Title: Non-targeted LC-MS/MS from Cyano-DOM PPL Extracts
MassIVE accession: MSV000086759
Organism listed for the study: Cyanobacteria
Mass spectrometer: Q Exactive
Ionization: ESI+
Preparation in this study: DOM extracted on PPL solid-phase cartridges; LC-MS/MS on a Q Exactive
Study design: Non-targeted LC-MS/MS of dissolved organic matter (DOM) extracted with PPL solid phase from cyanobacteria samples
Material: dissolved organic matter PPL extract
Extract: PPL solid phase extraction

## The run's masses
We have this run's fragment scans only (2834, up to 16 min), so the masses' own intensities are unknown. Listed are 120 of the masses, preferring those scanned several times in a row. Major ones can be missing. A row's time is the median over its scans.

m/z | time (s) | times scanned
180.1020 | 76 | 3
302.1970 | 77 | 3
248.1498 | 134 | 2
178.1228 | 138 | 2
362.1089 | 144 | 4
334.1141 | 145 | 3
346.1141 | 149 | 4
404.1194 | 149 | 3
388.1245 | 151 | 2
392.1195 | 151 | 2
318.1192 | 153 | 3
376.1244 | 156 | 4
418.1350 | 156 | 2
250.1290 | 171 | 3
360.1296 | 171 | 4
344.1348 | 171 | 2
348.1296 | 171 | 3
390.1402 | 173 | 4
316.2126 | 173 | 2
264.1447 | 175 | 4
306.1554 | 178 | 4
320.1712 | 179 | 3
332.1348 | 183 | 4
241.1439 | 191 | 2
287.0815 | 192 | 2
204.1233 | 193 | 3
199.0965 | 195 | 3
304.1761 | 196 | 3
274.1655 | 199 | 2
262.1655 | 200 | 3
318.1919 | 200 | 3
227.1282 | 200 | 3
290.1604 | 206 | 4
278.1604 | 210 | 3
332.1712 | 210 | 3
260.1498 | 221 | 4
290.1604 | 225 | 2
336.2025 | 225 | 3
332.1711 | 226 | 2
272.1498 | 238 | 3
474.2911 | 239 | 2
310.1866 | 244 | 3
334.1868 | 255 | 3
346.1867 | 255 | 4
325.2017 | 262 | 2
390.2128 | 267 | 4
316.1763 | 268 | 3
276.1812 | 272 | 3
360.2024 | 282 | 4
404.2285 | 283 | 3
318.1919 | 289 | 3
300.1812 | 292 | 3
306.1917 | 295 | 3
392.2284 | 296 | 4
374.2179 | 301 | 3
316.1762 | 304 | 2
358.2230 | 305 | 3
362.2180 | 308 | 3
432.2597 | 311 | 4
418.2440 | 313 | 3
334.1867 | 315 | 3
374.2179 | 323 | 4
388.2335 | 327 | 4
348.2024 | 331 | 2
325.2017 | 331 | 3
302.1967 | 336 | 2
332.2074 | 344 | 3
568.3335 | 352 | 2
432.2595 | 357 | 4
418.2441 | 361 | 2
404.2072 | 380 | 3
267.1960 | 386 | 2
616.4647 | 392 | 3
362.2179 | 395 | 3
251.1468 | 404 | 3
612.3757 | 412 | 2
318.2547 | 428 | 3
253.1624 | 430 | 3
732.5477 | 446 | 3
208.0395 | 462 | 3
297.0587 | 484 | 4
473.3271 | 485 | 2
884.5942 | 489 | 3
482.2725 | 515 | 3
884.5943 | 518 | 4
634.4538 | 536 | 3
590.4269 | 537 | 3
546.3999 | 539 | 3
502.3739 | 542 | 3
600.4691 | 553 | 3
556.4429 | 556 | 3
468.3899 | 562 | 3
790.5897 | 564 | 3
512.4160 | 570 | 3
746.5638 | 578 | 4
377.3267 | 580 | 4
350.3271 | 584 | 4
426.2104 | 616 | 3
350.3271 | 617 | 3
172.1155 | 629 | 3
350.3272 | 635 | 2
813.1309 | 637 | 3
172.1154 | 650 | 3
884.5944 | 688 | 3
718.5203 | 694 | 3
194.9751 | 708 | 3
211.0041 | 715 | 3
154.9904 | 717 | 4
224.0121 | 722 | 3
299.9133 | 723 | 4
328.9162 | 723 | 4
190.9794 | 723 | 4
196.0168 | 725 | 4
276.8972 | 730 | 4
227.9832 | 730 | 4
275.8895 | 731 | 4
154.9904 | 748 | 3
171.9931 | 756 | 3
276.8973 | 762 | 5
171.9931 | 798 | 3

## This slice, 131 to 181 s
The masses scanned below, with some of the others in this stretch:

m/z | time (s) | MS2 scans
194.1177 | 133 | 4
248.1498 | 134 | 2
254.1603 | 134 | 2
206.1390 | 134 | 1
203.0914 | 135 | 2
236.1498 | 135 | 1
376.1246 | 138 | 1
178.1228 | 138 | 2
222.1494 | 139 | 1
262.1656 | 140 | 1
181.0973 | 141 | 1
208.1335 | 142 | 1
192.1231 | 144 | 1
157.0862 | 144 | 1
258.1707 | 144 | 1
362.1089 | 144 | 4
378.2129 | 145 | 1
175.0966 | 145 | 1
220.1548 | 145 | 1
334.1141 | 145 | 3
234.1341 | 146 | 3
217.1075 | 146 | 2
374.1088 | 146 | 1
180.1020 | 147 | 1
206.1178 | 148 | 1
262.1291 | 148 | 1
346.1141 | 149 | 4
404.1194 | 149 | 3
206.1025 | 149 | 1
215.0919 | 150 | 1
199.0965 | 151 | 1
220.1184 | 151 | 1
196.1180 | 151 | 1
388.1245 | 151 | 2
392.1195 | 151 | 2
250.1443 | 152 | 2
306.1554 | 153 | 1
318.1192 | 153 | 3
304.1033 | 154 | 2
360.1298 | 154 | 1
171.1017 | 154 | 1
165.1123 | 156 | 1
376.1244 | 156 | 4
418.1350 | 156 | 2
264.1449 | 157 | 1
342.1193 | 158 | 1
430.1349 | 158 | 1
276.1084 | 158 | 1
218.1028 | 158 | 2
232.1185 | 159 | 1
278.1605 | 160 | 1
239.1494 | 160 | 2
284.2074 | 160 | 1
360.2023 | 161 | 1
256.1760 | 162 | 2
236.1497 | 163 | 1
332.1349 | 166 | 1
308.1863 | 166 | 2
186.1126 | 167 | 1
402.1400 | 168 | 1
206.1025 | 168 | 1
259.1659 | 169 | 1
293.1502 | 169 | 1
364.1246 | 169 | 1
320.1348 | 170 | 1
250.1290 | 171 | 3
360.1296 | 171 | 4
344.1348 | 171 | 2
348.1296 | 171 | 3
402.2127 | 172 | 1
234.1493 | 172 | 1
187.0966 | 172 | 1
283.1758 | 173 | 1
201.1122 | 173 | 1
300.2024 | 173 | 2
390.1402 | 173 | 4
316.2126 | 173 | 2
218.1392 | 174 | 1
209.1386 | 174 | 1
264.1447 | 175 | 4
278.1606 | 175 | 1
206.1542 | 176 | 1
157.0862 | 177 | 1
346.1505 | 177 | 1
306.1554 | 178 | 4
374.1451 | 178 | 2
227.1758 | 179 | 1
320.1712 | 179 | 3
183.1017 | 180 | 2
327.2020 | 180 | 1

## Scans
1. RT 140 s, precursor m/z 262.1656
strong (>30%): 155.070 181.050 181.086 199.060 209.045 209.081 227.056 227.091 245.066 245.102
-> Best ion formula, uncertain: C12H24NO5+. This scan alone may not settle the call. Some main peaks are unassigned, so the spectrum may be mixed.

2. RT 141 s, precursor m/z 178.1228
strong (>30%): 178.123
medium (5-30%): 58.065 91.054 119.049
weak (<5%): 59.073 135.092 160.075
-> Composition C11H16NO+; not identified further. Estimated probability 1.00.
Peak formulas, by exact mass: 58.065: C3H8N+; 91.054: C7H7+ (loss of C4H9NO); 119.049: C8H7O+ (loss of C3H9N); 178.123: C11H16NO+ (precursor)
Structure candidates for C11H16NO [M]+, most likely first: (3-formylphenyl)methyl-trimethylazanium, C[N+](C)(C)Cc1cccc(C=O)c1 (31%); (2-formylphenyl)methyl-trimethylazanium, C[N+](C)(C)Cc1ccccc1C=O (27%); trimethyl(phenacyl)azanium, C[N+](C)(C)CC(=O)c1ccccc1 (16%); (4-formylphenyl)methyl-trimethylazanium, C[N+](C)(C)Cc1ccc(C=O)cc1 (4%); none of these (22%)

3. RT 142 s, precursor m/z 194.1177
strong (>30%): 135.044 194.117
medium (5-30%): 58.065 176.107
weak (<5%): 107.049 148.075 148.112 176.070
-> [M]+ of C11H16NO2; a weak lead is (4-carboxyphenyl)methyl-trimethylazanium, C[N+](C)(C)Cc1ccc(C(=O)O)cc1 or something close to it. Estimated probability 0.52.
Peak formulas, by exact mass: 58.065: C3H8N+; 107.049: C7H7O+ (loss of C4H9NO); 135.044: C8H7O2+ (loss of C3H9N); 148.112: C10H14N+ (loss of CH2O2); 176.107: C11H14NO+ (loss of H2O); 194.117: C11H16NO2+ (precursor)
Structure candidates for C11H16NO2 [M]+, most likely first: (4-carboxyphenyl)methyl-trimethylazanium, C[N+](C)(C)Cc1ccc(C(=O)O)cc1 (34%); (3-carboxyphenyl)methyl-trimethylazanium, C[N+](C)(C)Cc1cccc(C(=O)O)c1 (6%); none of these (60%)

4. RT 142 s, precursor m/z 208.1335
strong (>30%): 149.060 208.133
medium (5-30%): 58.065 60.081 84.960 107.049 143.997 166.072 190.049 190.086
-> Composition C12H18NO2+; not identified further. Estimated probability 1.00.
Peak formulas, by exact mass: 58.065: C3H8N+; 60.081: C3H10N+; 107.049: C7H7O+; 149.060: C9H9O2+ (loss of C3H9N); 208.133: C12H18NO2+ (precursor)

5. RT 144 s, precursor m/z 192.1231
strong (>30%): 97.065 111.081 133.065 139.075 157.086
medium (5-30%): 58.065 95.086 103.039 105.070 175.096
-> Likely formula C8H14O4 ([M+NH4]+, ion C8H18NO4+). Estimated probability 0.94.
Peak formulas, by exact mass: 95.086: C7H11+; 97.065: C6H9O+; 103.039: C4H7O3+ (loss of C4H11NO); 111.081: C7H11O+; 139.075: C8H11O2+ (loss of 2 H2O + NH3); 157.086: C8H13O3+ (loss of H2O + NH3); 175.096: C8H15O4+ (loss of NH3)

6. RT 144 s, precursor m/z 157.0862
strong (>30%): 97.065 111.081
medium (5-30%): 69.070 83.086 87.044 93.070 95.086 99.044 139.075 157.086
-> Comes out with scan 5, and together they fit one molecule, C8H14O4, as [M+NH4]+ there and [M+H-H2O]+ here. The ion is then C8H13O3+.
Peak formulas, by exact mass: 69.070: C5H9+ (loss of C3H4O3); 83.086: C6H11+ (loss of C2H2O3); 87.044: C4H7O2+ (loss of C4H6O); 93.070: C7H9+ (loss of CH2O2 + H2O); 95.086: C7H11+ (loss of CH2O3); 97.065: C6H9O+ (loss of C2H4O2); 99.044: C5H7O2+ (loss of C3H6O); 111.081: C7H11O+ (loss of CH2O2); 139.075: C8H11O2+ (loss of H2O); 157.086: C8H13O3+ (precursor)

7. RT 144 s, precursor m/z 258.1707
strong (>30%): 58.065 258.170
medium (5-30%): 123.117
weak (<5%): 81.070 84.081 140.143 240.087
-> Likely formula C13H23NO4 ([M+H]+, ion C13H24NO4+). Estimated probability 0.98.
Peak formulas, by exact mass: 58.065: C3H8N+; 81.070: C6H9+; 84.081: C5H10N+; 123.117: C9H15+; 140.143: C9H18N+; 258.170: C13H24NO4+ (precursor)
Structure candidates for C13H23NO4 [M+H]+, most likely first: 4-oxo-4-(2,2,6,6-tetramethylpiperidin-4-yl)oxybutanoic acid, CC1(C)CC(OC(=O)CCC(=O)O)CC(C)(C)N1 (39%); COC(=O)CC(=O)OC1CC(C)(C)NC(C)(C)C1 (7%); none of these (54%)

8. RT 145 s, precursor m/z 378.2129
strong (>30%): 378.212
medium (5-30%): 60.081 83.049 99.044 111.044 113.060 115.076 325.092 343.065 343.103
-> Best ion formula, uncertain: C17H32NO8+. Estimated probability 0.57.
Peak formulas, by exact mass: 60.081: C3H10N+; 83.049: C5H7O+; 99.044: C5H7O2+; 111.044: C6H7O2+; 113.060: C6H9O2+; 115.076: C6H11O2+; 378.212: C17H32NO8+ (precursor)

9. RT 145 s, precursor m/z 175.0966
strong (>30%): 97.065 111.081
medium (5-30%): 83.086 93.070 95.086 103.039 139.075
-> Appears at about the same time as scan 5, and the two masses fit one molecule, C8H14O4, as [M+NH4]+ there and [M+H]+ here. So this ion is probably C8H15O4+.
Peak formulas, by exact mass: 83.086: C6H11+ (loss of C2H4O4); 93.070: C7H9+; 95.086: C7H11+ (loss of CH4O4); 97.065: C6H9O+ (loss of C2H6O3); 103.039: C4H7O3+ (loss of C4H8O); 111.081: C7H11O+ (loss of CH2O2 + H2O); 139.075: C8H11O2+ (loss of 2 H2O)

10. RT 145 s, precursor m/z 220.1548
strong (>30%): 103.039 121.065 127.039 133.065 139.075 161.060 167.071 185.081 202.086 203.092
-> Likely formula C10H22NO4 ([M]+, ion C10H22NO4+).

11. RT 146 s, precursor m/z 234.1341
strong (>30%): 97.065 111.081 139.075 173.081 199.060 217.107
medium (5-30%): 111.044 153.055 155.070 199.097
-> Composition C10H20NO5+; not identified further. Estimated probability 1.00.
Peak formulas, by exact mass: 97.065: C6H9O+; 111.044: C6H7O2+; 111.081: C7H11O+; 139.075: C8H11O2+; 153.055: C8H9O3+; 155.070: C8H11O3+; 173.081: C8H13O4+ (loss of C2H7NO); 199.097: C10H15O4+ (loss of H2O + NH3); 217.107: C10H17O5+ (loss of NH3)

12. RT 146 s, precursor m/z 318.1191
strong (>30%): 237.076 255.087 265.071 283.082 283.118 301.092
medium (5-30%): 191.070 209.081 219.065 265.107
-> Likely formula C13H16O8 ([M+NH4]+, ion C13H20NO8+). Estimated probability 0.98.
Peak formulas, by exact mass: 191.070: C11H11O3+; 209.081: C11H13O4+; 219.065: C12H11O4+; 237.076: C12H13O5+; 255.087: C12H15O6+ (loss of CH5NO2); 265.071: C13H13O6+ (loss of 2 H2O + NH3); 283.082: C13H15O7+ (loss of H2O + NH3); 301.092: C13H17O8+ (loss of NH3)

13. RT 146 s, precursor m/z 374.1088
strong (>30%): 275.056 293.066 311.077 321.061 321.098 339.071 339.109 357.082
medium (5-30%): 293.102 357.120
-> Likely formula C15H16O10 ([M+NH4]+, ion C15H20NO10+). Estimated probability 0.97.
Peak formulas, by exact mass: 275.056: C14H11O6+; 293.066: C14H13O7+; 311.077: C14H15O8+ (loss of CH5NO2); 321.061: C15H13O8+ (loss of 2 H2O + NH3); 339.071: C15H15O9+ (loss of H2O + NH3); 357.082: C15H17O10+ (loss of NH3)

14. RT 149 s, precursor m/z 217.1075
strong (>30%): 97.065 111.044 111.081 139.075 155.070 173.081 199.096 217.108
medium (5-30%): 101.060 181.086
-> Composition C10H17O5+; not identified further. Estimated probability 0.98.
Peak formulas, by exact mass: 97.065: C6H9O+; 101.060: C5H9O2+; 111.044: C6H7O2+; 111.081: C7H11O+; 139.075: C8H11O2+ (loss of C2H6O3); 155.070: C8H11O3+ (loss of C2H6O2); 173.081: C8H13O4+ (loss of C2H4O); 181.086: C10H13O3+ (loss of 2 H2O); 199.096: C10H15O4+ (loss of H2O); 217.108: C10H17O5+ (precursor)

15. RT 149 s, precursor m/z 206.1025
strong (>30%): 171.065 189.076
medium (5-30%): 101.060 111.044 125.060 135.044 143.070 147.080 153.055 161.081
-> Likely formula C8H12O5 ([M+NH4]+, ion C8H16NO5+). Estimated probability 0.95.
Peak formulas, by exact mass: 101.060: C5H9O2+; 111.044: C6H7O2+; 125.060: C7H9O2+; 135.044: C8H7O2+; 143.070: C7H11O3+ (loss of CH5NO2); 153.055: C8H9O3+ (loss of 2 H2O + NH3); 161.081: C7H13O4+ (loss of CH3NO); 171.065: C8H11O4+ (loss of H2O + NH3); 189.076: C8H13O5+ (loss of NH3)

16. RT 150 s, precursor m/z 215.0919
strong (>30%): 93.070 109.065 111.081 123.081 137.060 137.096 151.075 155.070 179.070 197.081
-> Composition C10H15O5+; not identified further. Estimated probability 1.00.
Peak formulas, by exact mass: 93.070: C7H9+; 109.065: C7H9O+; 111.081: C7H11O+; 123.081: C8H11O+ (loss of C2H4O4); 137.060: C8H9O2+ (loss of C2H6O3); 137.096: C9H13O+ (loss of CH2O4); 151.075: C9H11O2+ (loss of CH2O2 + H2O); 155.070: C8H11O3+ (loss of C2H4O2); 179.070: C10H11O3+ (loss of 2 H2O); 197.081: C10H13O4+ (loss of H2O)

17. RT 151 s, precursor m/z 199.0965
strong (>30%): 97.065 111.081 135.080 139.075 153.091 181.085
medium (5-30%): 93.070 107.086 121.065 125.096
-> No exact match. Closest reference: Hydroxyphenyllactic acid, O=C(O)C(O)Cc1ccc(O)cc1 ([M+H]+ 183.0652), shifted by +16.0313 (+CH4). That gives C10H14O4 ([M+H]+). The formula is firmer than the structure.
Peak formulas, by exact mass: 93.070: C7H9+; 97.065: C6H9O+; 107.086: C8H11+ (loss of C2H4O4); 111.081: C7H11O+ (loss of C3H4O3); 121.065: C8H9O+ (loss of C2H6O3); 125.096: C8H13O+ (loss of C2H2O3); 135.080: C9H11O+ (loss of CH2O2 + H2O); 139.075: C8H11O2+ (loss of C2H4O2); 153.091: C9H13O2+ (loss of CH2O2); 181.085: C10H13O3+ (loss of H2O)

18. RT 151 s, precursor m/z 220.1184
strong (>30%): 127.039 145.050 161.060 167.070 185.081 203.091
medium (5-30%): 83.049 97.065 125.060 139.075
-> Composition C9H18NO5+; not identified further. Estimated probability 1.00.
Peak formulas, by exact mass: 83.049: C5H7O+; 97.065: C6H9O+; 125.060: C7H9O2+; 127.039: C6H7O3+; 139.075: C8H11O2+; 145.050: C6H9O4+ (loss of C3H9NO); 167.070: C9H11O3+ (loss of 2 H2O + NH3); 185.081: C9H13O4+ (loss of H2O + NH3); 203.091: C9H15O5+ (loss of NH3)

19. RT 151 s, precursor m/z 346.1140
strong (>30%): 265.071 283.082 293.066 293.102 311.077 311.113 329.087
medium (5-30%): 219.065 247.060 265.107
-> Likely formula C14H16O9 ([M+NH4]+, ion C14H20NO9+). Estimated probability 0.99.
Peak formulas, by exact mass: 219.065: C12H11O4+; 247.060: C13H11O5+; 265.071: C13H13O6+; 283.082: C13H15O7+ (loss of CH5NO2); 293.066: C14H13O7+ (loss of 2 H2O + NH3); 311.077: C14H15O8+ (loss of H2O + NH3); 329.087: C14H17O9+ (loss of NH3)

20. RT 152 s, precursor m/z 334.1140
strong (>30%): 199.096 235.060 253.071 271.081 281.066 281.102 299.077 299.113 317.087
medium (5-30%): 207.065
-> Likely formula C13H16O9 ([M+NH4]+, ion C13H20NO9+). Estimated probability 0.98.
Peak formulas, by exact mass: 199.096: C10H15O4+; 207.065: C11H11O4+; 235.060: C12H11O5+; 253.071: C12H13O6+; 271.081: C12H15O7+ (loss of CH5NO2); 281.066: C13H13O7+ (loss of 2 H2O + NH3); 299.077: C13H15O8+ (loss of H2O + NH3); 317.087: C13H17O9+ (loss of NH3)

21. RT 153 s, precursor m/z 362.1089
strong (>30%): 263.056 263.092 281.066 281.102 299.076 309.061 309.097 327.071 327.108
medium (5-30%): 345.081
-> Likely formula C14H16O10 ([M+NH4]+, ion C14H20NO10+). Estimated probability 0.99.
Peak formulas, by exact mass: 263.056: C13H11O6+; 281.066: C13H13O7+; 299.076: C13H15O8+ (loss of CH5NO2); 309.061: C14H13O8+ (loss of 2 H2O + NH3); 327.071: C14H15O9+ (loss of H2O + NH3); 345.081: C14H17O10+ (loss of NH3)

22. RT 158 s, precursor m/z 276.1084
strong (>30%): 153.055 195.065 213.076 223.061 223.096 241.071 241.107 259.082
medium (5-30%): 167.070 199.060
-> Composition C11H18NO7+; not identified further. Estimated probability 0.93.
Peak formulas, by exact mass: 153.055: C8H9O3+; 167.070: C9H11O3+; 195.065: C10H11O4+; 199.060: C9H11O5+ (loss of C2H7NO2); 213.076: C10H13O5+ (loss of CH5NO2); 223.061: C11H11O5+ (loss of 2 H2O + NH3); 241.071: C11H13O6+ (loss of H2O + NH3); 259.082: C11H15O7+ (loss of NH3)

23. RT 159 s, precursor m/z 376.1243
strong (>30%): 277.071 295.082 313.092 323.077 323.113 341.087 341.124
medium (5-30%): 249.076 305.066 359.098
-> Likely formula C15H18O10 ([M+NH4]+, ion C15H22NO10+). Estimated probability 0.99.
Peak formulas, by exact mass: 249.076: C13H13O5+; 277.071: C14H13O6+; 295.082: C14H15O7+; 305.066: C15H13O7+; 313.092: C14H17O8+ (loss of CH5NO2); 323.077: C15H15O8+ (loss of 2 H2O + NH3); 341.087: C15H17O9+ (loss of H2O + NH3); 359.098: C15H19O10+ (loss of NH3)

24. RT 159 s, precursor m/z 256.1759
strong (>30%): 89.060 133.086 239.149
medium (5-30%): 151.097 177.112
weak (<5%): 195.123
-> Best structure, with high confidence: pentaethylene glycol, OCCOCCOCCOCCOCCO (C10H22O6, [M+NH4]+). Estimated probability 0.91. Class: Organooxygen compounds.
Peak formulas, by exact mass: 89.060: C4H9O2+ (*CCOCCO); 133.086: C6H13O3+ (*CCOCCOCCO); 151.097: C6H15O4+ (*OCCOCCOCCO); 177.112: C8H17O4+ (*CCOCCOCCOCCO); 195.123: C8H19O5+ (*OCCOCCOCCOCCO); 239.149: C10H23O6+ (loss of NH3)
Structure candidates for C10H22O6 [M+NH4]+, most likely first: pentaethylene glycol, OCCOCCOCCOCCOCCO (91%); none of these (9%)

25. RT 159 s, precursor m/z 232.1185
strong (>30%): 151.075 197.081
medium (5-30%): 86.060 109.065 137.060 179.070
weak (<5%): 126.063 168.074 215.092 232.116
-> Likely formula C10H14O5 ([M+NH4]+, ion C10H18NO5+). Estimated probability 0.96.
Peak formulas, by exact mass: 109.065: C7H9O+; 137.060: C8H9O2+; 151.075: C9H11O2+; 179.070: C10H11O3+ (loss of 2 H2O + NH3); 197.081: C10H13O4+ (loss of H2O + NH3); 215.092: C10H15O5+ (loss of NH3); 232.116: C10H18NO5+ (precursor)

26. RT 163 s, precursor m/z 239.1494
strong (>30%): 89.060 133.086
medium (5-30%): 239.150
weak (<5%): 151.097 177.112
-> Appears at about the same time as scan 24, and together they fit one molecule, C10H22O6, as [M+NH4]+ there and [M+H]+ here. The ion is then C10H23O6+.
Peak formulas, by exact mass: 89.060: C4H9O2+; 133.086: C6H13O3+; 177.112: C8H17O4+ (loss of C2H6O2); 239.150: C10H23O6+ (precursor)

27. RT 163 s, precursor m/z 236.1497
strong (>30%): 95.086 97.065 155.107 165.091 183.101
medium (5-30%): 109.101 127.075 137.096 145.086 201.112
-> Likely formula C10H18O5 ([M+NH4]+, ion C10H22NO5+). Estimated probability 0.98.
Peak formulas, by exact mass: 95.086: C7H11+; 97.065: C6H9O+; 109.101: C8H13+; 127.075: C7H11O2+; 137.096: C9H13O+; 145.086: C7H13O3+ (loss of C3H9NO2); 155.107: C9H15O2+; 165.091: C10H13O2+; 183.101: C10H15O3+ (loss of 2 H2O + NH3); 201.112: C10H17O4+ (loss of H2O + NH3)

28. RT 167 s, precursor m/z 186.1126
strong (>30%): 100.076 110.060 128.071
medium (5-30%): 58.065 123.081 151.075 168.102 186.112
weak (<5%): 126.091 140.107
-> Composition C9H16NO3+; not identified further. Estimated probability 1.00.
Peak formulas, by exact mass: 58.065: C3H8N+; 100.076: C5H10NO+ (loss of C4H6O2); 110.060: C6H8NO+ (loss of C3H8O2); 123.081: C8H11O+ (loss of CH5NO2); 126.091: C7H12NO+ (loss of C2H4O2); 128.071: C6H10NO2+ (loss of C3H6O); 140.107: C8H14NO+ (loss of CH2O2); 151.075: C9H11O2+ (loss of H2O + NH3); 168.102: C9H14NO2+ (loss of H2O); 186.112: C9H16NO3+ (precursor)

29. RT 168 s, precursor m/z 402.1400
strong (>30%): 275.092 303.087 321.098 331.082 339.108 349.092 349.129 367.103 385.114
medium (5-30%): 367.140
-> Composition C17H24NO10+; not identified further. Estimated probability 1.00.
Peak formulas, by exact mass: 275.092: C15H15O5+; 303.087: C16H15O6+; 321.098: C16H17O7+; 331.082: C17H15O7+; 339.108: C16H19O8+ (loss of CH5NO2); 349.092: C17H17O8+ (loss of 2 H2O + NH3); 367.103: C17H19O9+ (loss of H2O + NH3); 385.114: C17H21O10+ (loss of NH3)

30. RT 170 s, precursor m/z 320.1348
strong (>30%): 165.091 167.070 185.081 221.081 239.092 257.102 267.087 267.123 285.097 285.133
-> Likely formula C13H18O8 ([M+NH4]+, ion C13H22NO8+). Estimated probability 0.86.
Peak formulas, by exact mass: 165.091: C10H13O2+; 167.070: C9H11O3+; 185.081: C9H13O4+; 221.081: C12H13O4+; 239.092: C12H15O5+; 257.102: C12H17O6+ (loss of CH5NO2); 267.087: C13H15O6+ (loss of 2 H2O + NH3); 285.097: C13H17O7+ (loss of H2O + NH3)

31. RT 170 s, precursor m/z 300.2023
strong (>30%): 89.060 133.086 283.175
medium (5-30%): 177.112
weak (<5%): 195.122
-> Best structure, with high confidence: Hexaethylene glycol, OCCOCCOCCOCCOCCOCCO (C12H26O7, [M+NH4]+). Estimated probability 0.95. Class: Organooxygen compounds.
Peak formulas, by exact mass: 89.060: C4H9O2+ (*CCOCCO); 133.086: C6H13O3+ (*CCOCCOCCO); 283.175: C12H27O7+ (loss of NH3)
Structure candidates for C12H26O7 [M+NH4]+, most likely first: Hexaethylene glycol, OCCOCCOCCOCCOCCOCCO (95%); none of these (5%)

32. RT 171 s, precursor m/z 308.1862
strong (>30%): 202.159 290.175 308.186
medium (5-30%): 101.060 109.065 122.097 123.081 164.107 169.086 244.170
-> Likely formula C17H25NO4 ([M+H]+, ion C17H26NO4+). Estimated probability 0.94.
Peak formulas, by exact mass: 101.060: C5H9O2+; 109.065: C7H9O+; 122.097: C8H12N+; 123.081: C8H11O+; 164.107: C10H14NO+; 169.086: C9H13O3+; 202.159: C14H20N+; 244.170: C16H22NO+ (loss of CH2O2 + H2O); 290.175: C17H24NO3+ (loss of H2O); 308.186: C17H26NO4+ (precursor)

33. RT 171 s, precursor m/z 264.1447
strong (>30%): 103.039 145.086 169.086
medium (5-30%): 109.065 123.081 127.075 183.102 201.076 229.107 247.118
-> Composition C11H22NO6+; not identified further. Estimated probability 0.99.
Peak formulas, by exact mass: 103.039: C4H7O3+; 109.065: C7H9O+; 123.081: C8H11O+; 127.075: C7H11O2+; 145.086: C7H13O3+; 169.086: C9H13O3+; 183.102: C10H15O3+; 201.076: C9H13O5+; 229.107: C11H17O5+ (loss of H2O + NH3); 247.118: C11H19O6+ (loss of NH3)

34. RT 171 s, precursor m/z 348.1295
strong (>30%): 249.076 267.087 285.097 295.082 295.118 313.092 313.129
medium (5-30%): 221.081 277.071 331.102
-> Likely formula C14H18O9 ([M+NH4]+, ion C14H22NO9+). Estimated probability 0.99.
Peak formulas, by exact mass: 221.081: C12H13O4+; 249.076: C13H13O5+; 267.087: C13H15O6+; 277.071: C14H13O6+; 285.097: C13H17O7+ (loss of CH5NO2); 295.082: C14H15O7+ (loss of 2 H2O + NH3); 313.092: C14H17O8+ (loss of H2O + NH3); 331.102: C14H19O9+ (loss of NH3)

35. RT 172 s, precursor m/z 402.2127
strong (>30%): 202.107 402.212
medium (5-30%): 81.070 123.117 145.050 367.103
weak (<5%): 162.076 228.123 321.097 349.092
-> Likely formula C19H31NO8 ([M+H]+, ion C19H32NO8+). Estimated probability 0.95.
Peak formulas, by exact mass: 81.070: C6H9+; 123.117: C9H15+; 145.050: C6H9O4+; 162.076: C6H12NO4+; 202.107: C9H16NO4+; 228.123: C11H18NO4+; 402.212: C19H32NO8+ (precursor)
Structure candidates for C19H31NO8 [M+H]+, most likely first: CC1(C)CC(OC(=O)CCC(=O)O)CC(C)(C)N1CCOC(=O)CCC(=O)O (in silico) (22%); none of these (78%)

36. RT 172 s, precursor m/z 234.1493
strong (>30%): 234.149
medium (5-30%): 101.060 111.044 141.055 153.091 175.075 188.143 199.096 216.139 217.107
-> Composition C14H20NO2+; not identified further. Estimated probability 0.97.
Peak formulas, by exact mass: 101.060: C5H9O2+; 111.044: C6H7O2+; 153.091: C9H13O2+ (loss of C5H7N); 175.075: C11H11O2+ (loss of C3H9N); 188.143: C13H18N+ (loss of CH2O2); 216.139: C14H18NO+ (loss of H2O); 234.149: C14H20NO2+ (precursor)

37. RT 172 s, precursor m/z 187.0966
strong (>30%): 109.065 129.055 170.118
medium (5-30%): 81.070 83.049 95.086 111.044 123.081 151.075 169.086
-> Likely formula C9H14O4 ([M+H]+, ion C9H15O4+). Estimated probability 0.71.
Peak formulas, by exact mass: 81.070: C6H9+; 83.049: C5H7O+; 95.086: C7H11+ (loss of C2H4O4); 109.065: C7H9O+ (loss of C2H6O3); 111.044: C6H7O2+ (loss of C3H8O2); 123.081: C8H11O+ (loss of CH2O2 + H2O); 129.055: C6H9O3+ (loss of C3H6O); 151.075: C9H11O2+ (loss of 2 H2O); 169.086: C9H13O3+ (loss of H2O)

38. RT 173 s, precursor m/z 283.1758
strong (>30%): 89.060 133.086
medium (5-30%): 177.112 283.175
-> Elutes with scan 31, and together they fit one molecule, C12H26O7, as [M+NH4]+ there and [M+H]+ here. Putatively Hexaethylene glycol (C12H26O7, [M+H]+): OCCOCCOCCOCCOCCOCCO. Compound class: Organooxygen compounds.
Peak formulas, by exact mass: 89.060: C4H9O2+ (*CCOCCO); 133.086: C6H13O3+ (*CCOCCOCCO); 177.112: C8H17O4+ (*CCOCCOCCOCCO); 283.175: C12H27O7+ (precursor)

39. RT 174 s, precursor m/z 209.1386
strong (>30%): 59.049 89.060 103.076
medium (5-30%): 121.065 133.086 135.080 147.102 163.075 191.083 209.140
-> [M+H]+ of C9H20O5, probably COCCOCCOCCOCCO. Estimated probability 0.81. Class: Organooxygen compounds.
Peak formulas, by exact mass: 59.049: C3H7O+; 89.060: C4H9O2+; 103.076: C5H11O2+ (*CCOCCOC); 121.065: C8H9O+; 133.086: C6H13O3+ (loss of C3H8O2); 147.102: C7H15O3+ (*CCOCCOCCOC); 209.140: C9H21O5+ (precursor)
Structure candidates for C9H20O5 [M+H]+, most likely first: COCCOCCOCCOCCO (81%); none of these (19%)

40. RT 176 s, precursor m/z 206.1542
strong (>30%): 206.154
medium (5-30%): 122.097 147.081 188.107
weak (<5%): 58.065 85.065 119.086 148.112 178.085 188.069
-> Likely formula C13H19NO ([M+H]+, ion C13H20NO+). Estimated probability 0.81.
Peak formulas, by exact mass: 58.065: C3H8N+; 85.065: C5H9O+; 119.086: C9H11+ (loss of C4H9NO); 122.097: C8H12N+ (loss of C5H8O); 147.081: C10H11O+ (loss of C3H9N); 148.112: C10H14N+ (loss of C3H6O); 206.154: C13H20NO+ (precursor)
Structure candidates for C13H19NO [M+H]+, most likely first: CCCNC1CCc2c(O)cccc2C1 (10%); 1-phenyl-2-(propylamino)butan-1-one, CCCNC(CC)C(=O)c1ccccc1 (3%); none of these (87%)

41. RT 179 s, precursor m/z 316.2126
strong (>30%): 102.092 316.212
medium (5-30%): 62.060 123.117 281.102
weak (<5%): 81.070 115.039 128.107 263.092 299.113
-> Likely formula C16H29NO5 ([M+H]+, ion C16H30NO5+). Estimated probability 0.88.
Peak formulas, by exact mass: 62.060: C2H8NO+; 81.070: C6H9+; 102.092: C5H12NO+; 123.117: C9H15+; 316.212: C16H30NO5+ (precursor)

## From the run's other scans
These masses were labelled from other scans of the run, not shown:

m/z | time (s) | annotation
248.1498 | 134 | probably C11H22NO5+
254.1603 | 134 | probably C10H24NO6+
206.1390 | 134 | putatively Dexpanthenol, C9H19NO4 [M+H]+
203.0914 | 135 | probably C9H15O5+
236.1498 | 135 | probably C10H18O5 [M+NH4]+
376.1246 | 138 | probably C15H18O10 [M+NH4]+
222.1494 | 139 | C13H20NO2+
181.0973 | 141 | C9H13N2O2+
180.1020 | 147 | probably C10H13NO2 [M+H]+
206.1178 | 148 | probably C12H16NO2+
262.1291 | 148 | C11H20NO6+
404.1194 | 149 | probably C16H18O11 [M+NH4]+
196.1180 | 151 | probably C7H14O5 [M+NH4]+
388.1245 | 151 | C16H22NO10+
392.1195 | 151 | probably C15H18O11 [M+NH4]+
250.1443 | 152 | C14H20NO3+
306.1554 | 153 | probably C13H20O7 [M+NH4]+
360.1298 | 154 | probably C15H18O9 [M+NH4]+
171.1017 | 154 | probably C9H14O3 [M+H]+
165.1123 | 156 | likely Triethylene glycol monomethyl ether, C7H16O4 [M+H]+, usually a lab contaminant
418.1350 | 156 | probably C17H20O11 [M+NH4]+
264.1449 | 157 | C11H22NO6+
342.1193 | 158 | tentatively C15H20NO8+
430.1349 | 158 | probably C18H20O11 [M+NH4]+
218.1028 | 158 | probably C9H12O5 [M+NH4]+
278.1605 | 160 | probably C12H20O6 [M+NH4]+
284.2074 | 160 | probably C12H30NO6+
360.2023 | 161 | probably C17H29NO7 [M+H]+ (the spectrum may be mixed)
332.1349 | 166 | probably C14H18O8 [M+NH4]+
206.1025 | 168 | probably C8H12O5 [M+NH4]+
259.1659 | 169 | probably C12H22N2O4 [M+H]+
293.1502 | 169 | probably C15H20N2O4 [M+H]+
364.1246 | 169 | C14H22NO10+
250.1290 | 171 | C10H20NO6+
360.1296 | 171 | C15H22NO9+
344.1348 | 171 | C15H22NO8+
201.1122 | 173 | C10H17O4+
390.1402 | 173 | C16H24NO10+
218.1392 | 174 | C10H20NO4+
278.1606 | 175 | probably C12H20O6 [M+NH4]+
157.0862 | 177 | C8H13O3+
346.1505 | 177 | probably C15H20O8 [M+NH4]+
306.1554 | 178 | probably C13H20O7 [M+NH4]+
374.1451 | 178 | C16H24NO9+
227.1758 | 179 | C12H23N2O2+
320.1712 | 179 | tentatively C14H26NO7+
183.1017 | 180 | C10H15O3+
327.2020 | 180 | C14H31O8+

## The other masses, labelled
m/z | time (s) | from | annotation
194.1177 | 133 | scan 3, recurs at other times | tentatively (4-carboxyphenyl)methyl-trimethylazanium or an isomer, C11H16NO2 [M]+, usually a lab contaminant (perhaps background, or a peak's tail)
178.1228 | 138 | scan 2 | C11H16NO+
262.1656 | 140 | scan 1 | tentatively C12H24NO5+ (the spectrum may be mixed)
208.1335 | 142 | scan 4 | C12H18NO2+
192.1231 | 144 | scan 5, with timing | probably [M+NH4]+ of the molecule that gives 175.0966 (C8H14O4)
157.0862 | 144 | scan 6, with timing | probably [M+H-H2O]+ of the molecule that gives 175.0966 (C8H14O4)
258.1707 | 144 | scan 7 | probably C13H23NO4 [M+H]+
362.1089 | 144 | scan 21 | probably C14H16O10 [M+NH4]+
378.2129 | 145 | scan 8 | tentatively C17H32NO8+
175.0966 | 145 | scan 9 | probably C8H14O4 [M+H]+
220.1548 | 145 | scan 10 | probably C10H22NO4 [M]+
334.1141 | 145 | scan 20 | probably C13H16O9 [M+NH4]+
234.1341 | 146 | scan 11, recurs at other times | C10H20NO5+ (perhaps background, or a peak's tail)
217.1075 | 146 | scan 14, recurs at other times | C10H17O5+ (perhaps background, or a peak's tail)
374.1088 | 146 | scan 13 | probably C15H16O10 [M+NH4]+
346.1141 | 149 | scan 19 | probably C14H16O9 [M+NH4]+
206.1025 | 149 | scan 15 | probably C8H12O5 [M+NH4]+
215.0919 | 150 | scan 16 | C10H15O5+
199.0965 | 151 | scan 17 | probably C10H14O4 [M+H]+
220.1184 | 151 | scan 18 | C9H18NO5+
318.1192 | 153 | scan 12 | probably C13H16O8 [M+NH4]+
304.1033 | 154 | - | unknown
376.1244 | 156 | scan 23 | probably C15H18O10 [M+NH4]+
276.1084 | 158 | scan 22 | C11H18NO7+
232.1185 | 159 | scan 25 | probably C10H14O5 [M+NH4]+
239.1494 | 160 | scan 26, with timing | probably [M+H]+ of the molecule that gives 256.1760 (pentaethylene glycol), usually a lab contaminant
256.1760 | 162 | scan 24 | pentaethylene glycol, C10H22O6 [M+NH4]+, usually a lab contaminant
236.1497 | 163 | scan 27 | probably C10H18O5 [M+NH4]+
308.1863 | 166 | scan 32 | probably C17H25NO4 [M+H]+
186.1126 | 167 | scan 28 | C9H16NO3+
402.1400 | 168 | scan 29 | C17H24NO10+
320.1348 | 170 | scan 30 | probably C13H18O8 [M+NH4]+
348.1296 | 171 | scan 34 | probably C14H18O9 [M+NH4]+
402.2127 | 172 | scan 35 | probably C19H31NO8 [M+H]+
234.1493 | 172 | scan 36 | C14H20NO2+
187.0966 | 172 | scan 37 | probably C9H14O4 [M+H]+
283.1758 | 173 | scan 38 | putatively Hexaethylene glycol, C12H26O7 [M+H]+, usually a lab contaminant
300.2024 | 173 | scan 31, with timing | probably [M+NH4]+ of the molecule that gives 283.1758 (putatively Hexaethylene glycol), usually a lab contaminant
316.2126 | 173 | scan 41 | probably C16H29NO5 [M+H]+
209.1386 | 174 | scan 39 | likely COCCOCCOCCOCCO, C9H20O5 [M+H]+, usually a lab contaminant
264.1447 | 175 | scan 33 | C11H22NO6+
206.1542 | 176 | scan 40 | probably C13H19NO [M+H]+

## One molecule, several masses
- At 145 s, 3 masses probably come from one molecule, C8H14O4: 175.0966 [M+H]+, 192.1231 [M+NH4]+ and 157.0862 [M+H-H2O]+.
- At 162 s, 2 masses probably come from one molecule, pentaethylene glycol (C10H22O6), usually a lab contaminant: 256.1760 [M+NH4]+ and 239.1494 [M+H]+.
- At 173 s, 2 masses probably come from one molecule, putatively Hexaethylene glycol (C12H26O7), usually a lab contaminant: 283.1758 [M+H]+ and 300.2024 [M+NH4]+.